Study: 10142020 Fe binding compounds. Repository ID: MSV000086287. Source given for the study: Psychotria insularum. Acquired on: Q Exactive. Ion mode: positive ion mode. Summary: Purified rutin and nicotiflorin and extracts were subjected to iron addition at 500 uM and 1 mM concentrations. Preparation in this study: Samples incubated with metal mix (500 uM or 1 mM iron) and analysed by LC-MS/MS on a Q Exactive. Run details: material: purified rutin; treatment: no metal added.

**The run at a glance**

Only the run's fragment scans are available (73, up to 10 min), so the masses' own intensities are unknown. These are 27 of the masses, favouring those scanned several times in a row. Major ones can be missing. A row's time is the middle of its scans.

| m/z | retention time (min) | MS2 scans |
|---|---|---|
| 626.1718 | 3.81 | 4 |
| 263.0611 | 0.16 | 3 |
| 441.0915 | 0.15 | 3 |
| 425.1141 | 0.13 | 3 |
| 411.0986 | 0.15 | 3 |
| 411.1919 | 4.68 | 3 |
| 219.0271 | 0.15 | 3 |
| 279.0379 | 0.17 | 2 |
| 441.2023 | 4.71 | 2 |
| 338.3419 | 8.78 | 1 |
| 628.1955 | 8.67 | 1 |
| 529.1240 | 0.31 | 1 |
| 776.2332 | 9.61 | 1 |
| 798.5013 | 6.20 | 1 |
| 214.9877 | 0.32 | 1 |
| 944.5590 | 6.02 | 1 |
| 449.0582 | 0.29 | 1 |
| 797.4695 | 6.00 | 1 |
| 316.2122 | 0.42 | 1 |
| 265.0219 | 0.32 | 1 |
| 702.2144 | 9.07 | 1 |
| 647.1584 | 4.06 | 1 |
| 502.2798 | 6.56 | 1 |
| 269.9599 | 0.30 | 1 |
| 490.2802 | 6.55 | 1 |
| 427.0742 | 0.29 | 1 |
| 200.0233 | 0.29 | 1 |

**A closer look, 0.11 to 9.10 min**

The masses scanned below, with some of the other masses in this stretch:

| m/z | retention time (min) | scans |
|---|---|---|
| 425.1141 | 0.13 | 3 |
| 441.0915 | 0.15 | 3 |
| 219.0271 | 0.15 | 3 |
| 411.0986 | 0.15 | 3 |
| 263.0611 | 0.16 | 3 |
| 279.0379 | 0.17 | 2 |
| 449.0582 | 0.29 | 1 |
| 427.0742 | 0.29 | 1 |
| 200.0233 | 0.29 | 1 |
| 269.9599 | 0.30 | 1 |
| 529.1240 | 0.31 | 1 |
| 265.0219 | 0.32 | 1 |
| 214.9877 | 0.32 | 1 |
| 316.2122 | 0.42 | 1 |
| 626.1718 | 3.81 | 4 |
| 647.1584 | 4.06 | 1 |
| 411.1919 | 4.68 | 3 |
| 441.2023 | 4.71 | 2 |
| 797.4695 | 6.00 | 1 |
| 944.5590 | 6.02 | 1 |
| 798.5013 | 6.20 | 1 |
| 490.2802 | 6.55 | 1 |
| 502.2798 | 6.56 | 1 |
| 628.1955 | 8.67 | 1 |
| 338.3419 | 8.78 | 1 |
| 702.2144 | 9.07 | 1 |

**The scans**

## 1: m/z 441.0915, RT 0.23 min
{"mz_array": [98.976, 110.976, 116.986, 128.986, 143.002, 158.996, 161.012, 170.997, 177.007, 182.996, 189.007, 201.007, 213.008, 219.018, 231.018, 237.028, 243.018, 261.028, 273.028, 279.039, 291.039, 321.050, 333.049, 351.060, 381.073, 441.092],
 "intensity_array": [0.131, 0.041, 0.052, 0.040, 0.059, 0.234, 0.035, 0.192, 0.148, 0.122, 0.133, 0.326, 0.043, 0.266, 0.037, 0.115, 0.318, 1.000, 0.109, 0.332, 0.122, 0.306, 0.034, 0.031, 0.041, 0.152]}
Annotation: Likely metal adduct ion. Estimated probability 0.61.

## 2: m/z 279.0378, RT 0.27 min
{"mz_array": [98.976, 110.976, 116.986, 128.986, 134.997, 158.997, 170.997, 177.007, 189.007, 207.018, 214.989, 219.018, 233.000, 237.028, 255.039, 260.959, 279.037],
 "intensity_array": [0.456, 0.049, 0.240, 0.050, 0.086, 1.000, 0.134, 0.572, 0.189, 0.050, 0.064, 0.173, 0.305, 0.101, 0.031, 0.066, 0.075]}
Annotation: Likely metal adduct ion. Estimated probability 0.51.

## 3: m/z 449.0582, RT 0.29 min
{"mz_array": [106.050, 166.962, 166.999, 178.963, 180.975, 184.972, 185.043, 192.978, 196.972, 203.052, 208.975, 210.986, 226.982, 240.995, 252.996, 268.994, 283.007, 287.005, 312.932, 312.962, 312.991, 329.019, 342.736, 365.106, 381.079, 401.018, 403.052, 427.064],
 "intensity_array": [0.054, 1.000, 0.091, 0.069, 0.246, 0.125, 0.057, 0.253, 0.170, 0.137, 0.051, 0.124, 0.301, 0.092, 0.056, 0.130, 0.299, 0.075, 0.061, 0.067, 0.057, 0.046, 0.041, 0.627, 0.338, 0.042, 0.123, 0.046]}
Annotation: Losses from the precursor: C6H12O6 to 268.994. Low-mass fragments fit 106.050 C3H8NO3+. Formula: undetermined. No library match.

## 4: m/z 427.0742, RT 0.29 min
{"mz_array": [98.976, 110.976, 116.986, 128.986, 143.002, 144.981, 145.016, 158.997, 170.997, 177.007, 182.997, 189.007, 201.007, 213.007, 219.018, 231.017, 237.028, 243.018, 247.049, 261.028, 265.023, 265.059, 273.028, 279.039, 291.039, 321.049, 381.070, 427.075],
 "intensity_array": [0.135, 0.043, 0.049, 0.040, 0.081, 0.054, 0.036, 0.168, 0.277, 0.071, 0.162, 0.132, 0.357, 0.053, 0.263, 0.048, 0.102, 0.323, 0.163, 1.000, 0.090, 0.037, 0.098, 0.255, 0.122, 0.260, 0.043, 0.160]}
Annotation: Likely metal adduct ion. Estimated probability 0.58.

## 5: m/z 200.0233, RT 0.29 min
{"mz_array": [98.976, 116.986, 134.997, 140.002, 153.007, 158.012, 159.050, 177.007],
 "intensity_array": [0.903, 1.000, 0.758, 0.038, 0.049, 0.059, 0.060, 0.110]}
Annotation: Likely inorganic or metal-containing ion. Estimated probability 0.80.

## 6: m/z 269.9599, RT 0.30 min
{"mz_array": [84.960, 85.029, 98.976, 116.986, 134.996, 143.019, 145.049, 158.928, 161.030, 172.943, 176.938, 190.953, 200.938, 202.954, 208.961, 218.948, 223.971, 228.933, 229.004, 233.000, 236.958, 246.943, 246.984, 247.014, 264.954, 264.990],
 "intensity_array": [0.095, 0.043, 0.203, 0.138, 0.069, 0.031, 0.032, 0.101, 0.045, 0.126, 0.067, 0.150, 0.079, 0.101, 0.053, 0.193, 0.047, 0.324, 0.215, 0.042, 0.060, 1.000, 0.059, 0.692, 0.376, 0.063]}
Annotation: Likely inorganic or metal-containing ion. Estimated probability 0.80.

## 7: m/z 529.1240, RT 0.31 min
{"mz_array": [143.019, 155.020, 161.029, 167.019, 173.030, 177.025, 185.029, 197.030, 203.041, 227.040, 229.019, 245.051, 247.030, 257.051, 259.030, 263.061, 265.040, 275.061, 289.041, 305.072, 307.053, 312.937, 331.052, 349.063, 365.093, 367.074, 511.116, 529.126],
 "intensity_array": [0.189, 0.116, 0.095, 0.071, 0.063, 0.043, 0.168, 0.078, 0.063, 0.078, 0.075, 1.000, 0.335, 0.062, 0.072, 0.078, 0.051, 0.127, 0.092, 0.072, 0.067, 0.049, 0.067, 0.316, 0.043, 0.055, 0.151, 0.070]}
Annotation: Losses from the precursor: H2O to 511.116, C6H12O6 to 349.063. Tentative formulas, best first: C19H31O13P2+, score 0.34. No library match.

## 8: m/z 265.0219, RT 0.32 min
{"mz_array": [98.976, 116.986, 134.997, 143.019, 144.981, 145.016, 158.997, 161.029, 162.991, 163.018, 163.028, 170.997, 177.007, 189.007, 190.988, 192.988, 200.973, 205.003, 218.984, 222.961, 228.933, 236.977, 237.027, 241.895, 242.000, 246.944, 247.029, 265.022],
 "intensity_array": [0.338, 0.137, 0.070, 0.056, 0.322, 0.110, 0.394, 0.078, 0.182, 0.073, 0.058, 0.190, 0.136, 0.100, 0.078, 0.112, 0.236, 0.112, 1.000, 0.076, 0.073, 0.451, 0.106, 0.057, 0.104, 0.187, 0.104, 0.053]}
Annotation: Likely calcium adduct ion: CaC11H13O3S+. Estimated probability 0.53.

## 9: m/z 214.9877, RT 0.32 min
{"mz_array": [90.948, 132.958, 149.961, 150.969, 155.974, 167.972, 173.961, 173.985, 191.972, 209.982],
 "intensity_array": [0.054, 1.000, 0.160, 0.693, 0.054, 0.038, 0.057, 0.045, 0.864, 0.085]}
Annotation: Likely inorganic or metal-containing ion. Estimated probability 0.80.

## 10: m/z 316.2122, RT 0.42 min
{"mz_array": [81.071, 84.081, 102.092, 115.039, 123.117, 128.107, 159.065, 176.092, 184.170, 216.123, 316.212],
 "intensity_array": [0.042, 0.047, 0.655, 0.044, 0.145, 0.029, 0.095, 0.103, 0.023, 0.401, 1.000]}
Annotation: Fragments: 216.123 C10H18NO4+, 176.092 C7H14NO4+, 123.117 C9H15+, 102.092 C5H12NO+. [M+H]+ of C16H29NO5; a weak lead is COC(=O)CCC(=O)OCCN1C(C)(C)CC(O)CC1(C)C or something close to it. Estimated probability 0.52.
Ranked candidates for C16H29NO5 [M+H]+:
COC(=O)CCC(=O)OCCN1C(C)(C)CC(O)CC1(C)C, p=37%
C=C(CC(=O)OC)OOCCN1C(C)(C)CC(O)CC1(C)C, p=7%
COC(=O)CCC(=O)OCCN1C(C)(C)CCC(O)C1(C)C, p=5%
something else, p=51%

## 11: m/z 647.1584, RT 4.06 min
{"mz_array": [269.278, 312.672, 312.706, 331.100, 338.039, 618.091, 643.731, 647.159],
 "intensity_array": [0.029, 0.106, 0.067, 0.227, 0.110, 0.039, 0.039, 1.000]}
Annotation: [M+Na]+ of C28H32O16; probably isorhamnetin-3-O-rutinoside, COc1cc(-c2oc3cc(O)cc(O)c3c(=O)c2OC2OC(COC3OC(C)C(O)C(O)C3O)C(O)C(O)C2O)ccc1O or a near isomer. Estimated probability 0.72.

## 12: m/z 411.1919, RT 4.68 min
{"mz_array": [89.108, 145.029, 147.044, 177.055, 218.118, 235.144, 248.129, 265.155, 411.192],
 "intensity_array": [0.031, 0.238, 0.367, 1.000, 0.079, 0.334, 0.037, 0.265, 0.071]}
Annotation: Peaks explained: 177.055 C10H9O3+, 147.044 C9H7O2+. [M+H]+ of C23H26N2O5, probably COc1cc(C=CC(=O)NCCCCNC(=O)C=Cc2ccc(O)cc2)ccc1O. Estimated probability 0.73.
Ranked candidates for C23H26N2O5 [M+H]+:
COc1cc(C=CC(=O)NCCCCNC(=O)C=Cc2ccc(O)cc2)ccc1O, p=73%
Coumaroyl feruloylputrescine, COc1cc(C=CC(=O)N(CCCCN)C(=O)C=Cc2ccc(O)cc2)ccc1O, p=4%
something else, p=23%

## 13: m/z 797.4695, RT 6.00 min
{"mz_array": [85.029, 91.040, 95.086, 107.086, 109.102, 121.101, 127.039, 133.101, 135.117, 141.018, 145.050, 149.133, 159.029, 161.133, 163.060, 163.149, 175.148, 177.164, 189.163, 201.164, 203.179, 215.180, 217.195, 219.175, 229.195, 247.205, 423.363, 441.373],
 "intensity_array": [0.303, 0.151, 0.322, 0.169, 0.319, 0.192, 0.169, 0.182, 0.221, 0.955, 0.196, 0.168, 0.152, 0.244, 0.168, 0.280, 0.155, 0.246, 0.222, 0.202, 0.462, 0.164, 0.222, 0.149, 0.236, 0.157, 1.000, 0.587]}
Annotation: Assigned product ions: 441.373 C30H49O2+, 423.363 C30H47O+, 203.179 C15H23+, 141.018 C6H5O4+. [M+H]+ of C42H68O14; a weak lead is Soyasaponin III, CC1(C)CC(O)C2(C)CCC3(C)C(=CCC4C5(C)CCC(OC6OC(C(=O)O)C(O)C(O)C6OC6OC(CO)C(O)C(O)C6O)C(C)(CO)C5CCC43C)C2C1 or something close to it. Estimated probability 0.52.
Ranked candidates for C42H68O14 [M+H]+:
Soyasaponin III, CC1(C)CC(O)C2(C)CCC3(C)C(=CCC4C5(C)CCC(OC6OC(C(=O)O)C(O)C(O)C6OC6OC(CO)C(O)C(O)C6O)C(C)(CO)C5CCC43C)C2C1, p=29%
something else, p=71%

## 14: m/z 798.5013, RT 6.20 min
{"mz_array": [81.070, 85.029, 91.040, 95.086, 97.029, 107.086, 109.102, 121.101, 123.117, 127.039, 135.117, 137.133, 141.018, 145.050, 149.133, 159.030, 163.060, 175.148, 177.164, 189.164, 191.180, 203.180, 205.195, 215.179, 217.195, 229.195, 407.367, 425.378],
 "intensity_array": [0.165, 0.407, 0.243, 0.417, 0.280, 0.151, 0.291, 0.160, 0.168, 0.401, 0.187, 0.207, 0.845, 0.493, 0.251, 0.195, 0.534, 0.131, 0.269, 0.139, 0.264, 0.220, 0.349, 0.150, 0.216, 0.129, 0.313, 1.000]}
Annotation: Fragment formulas: 425.378 C30H49O+, 163.060 C6H11O5+, 145.050 C6H9O4+, 141.018 C6H5O4+. Likely formula C42H68O13 ([M+NH4]+, ion C42H72NO13+). Estimated probability 1.00.
Ranked candidates for C42H68O13 [M+NH4]+:
Azukisaponin I, CC1(C)CC(O)C2(C)CCC3(C)C(=CCC4C5(C)CCC(OC6OC(C(=O)O)C(O)C(O)C6OC6OC(CO)C(O)C(O)C6O)C(C)(C)C5CCC43C)C2C1, p=20%
CC1(C)CCC2(C)C(O)CC3(C)C(=CCC4C5(C)CCC(OC6OC(C(=O)O)C(O)C(O)C6OC6OC(CO)C(O)C(O)C6O)C(C)(C)C5CCC43C)C2C1, p=5%
CC1(C)CCC2(CO)CCC3(C)C(=CCC4C5(C)CCC(OC6OC(C(=O)O)C(O)C(OC7OC(CO)C(O)C(O)C7O)C6O)C(C)(C)C5CCC43C)C2C1 (in silico), p=3%
something else, p=72%

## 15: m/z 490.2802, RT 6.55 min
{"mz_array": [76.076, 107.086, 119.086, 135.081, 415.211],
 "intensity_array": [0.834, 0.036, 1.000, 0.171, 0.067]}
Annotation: Tentative formulas, best first: C27H40NO7+, score 0.81. Assuming C27H40NO7+: peaks explained: 135.081 C9H11O+, 119.086 C9H11+. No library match.

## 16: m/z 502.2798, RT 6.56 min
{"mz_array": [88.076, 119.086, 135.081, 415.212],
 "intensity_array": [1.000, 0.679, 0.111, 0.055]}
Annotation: Tentative formulas, best first: C28H40NO7+, score 0.80. Assuming C28H40NO7+: assigned product ions: 415.212 C24H31O6+, 135.081 C9H11O+, 119.086 C9H11+. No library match.

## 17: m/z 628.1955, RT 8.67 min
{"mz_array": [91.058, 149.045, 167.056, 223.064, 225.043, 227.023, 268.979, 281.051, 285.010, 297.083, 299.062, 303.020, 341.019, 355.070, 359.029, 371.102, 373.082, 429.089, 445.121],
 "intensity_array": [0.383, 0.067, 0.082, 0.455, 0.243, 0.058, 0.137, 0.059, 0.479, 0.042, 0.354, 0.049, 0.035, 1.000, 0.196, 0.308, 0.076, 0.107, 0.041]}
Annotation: Likely siloxane background ion. Estimated probability 0.95.

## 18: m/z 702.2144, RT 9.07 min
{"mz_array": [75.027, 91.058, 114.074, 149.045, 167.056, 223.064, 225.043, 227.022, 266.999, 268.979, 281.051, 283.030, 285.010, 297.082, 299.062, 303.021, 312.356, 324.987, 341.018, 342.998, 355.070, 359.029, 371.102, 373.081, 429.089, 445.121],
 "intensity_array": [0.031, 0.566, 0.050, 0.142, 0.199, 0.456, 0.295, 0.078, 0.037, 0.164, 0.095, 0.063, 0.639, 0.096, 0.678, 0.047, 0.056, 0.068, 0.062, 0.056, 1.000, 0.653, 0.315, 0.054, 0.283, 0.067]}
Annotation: Likely siloxane background ion. Estimated probability 0.95.

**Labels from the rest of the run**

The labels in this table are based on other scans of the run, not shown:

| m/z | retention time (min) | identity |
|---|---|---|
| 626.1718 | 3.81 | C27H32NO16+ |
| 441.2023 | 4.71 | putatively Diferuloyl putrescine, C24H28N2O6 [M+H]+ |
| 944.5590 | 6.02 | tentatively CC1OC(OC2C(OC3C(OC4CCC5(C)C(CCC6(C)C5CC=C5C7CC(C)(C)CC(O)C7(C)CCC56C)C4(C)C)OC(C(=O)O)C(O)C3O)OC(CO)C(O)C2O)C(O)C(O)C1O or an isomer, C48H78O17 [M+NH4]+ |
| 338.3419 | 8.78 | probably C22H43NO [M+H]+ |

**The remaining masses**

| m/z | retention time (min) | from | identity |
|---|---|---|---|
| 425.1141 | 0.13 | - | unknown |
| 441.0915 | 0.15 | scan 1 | probably a metal adduct ion |
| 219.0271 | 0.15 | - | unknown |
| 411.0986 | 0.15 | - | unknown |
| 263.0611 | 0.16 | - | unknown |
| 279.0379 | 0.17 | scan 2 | probably a metal adduct ion |
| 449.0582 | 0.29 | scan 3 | unknown |
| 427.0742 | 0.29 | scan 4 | probably a metal adduct ion |
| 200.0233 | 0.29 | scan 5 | probably an inorganic or metal-containing ion |
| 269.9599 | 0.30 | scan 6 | probably an inorganic or metal-containing ion |
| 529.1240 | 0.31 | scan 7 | unknown |
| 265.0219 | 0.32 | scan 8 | probably a calcium adduct ion |
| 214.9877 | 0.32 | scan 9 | probably an inorganic or metal-containing ion |
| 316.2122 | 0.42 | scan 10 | tentatively COC(=O)CCC(=O)OCCN1C(C)(C)CC(O)CC1(C)C or an isomer, C16H29NO5 [M+H]+, usually a lab contaminant |
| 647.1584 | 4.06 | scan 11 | likely isorhamnetin-3-O-rutinoside or an isomer, C28H32O16 [M+Na]+ |
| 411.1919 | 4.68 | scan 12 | likely COc1cc(C=CC(=O)NCCCCNC(=O)C=Cc2ccc(O)cc2)ccc1O, C23H26N2O5 [M+H]+ |
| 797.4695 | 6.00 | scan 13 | tentatively Soyasaponin III or an isomer, C42H68O14 [M+H]+ |
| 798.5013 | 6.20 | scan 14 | probably C42H68O13 [M+NH4]+ |
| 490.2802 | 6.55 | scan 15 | unknown |
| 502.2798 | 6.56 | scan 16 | unknown |
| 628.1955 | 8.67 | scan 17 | probably a siloxane background ion |
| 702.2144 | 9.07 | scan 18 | probably a siloxane background ion |
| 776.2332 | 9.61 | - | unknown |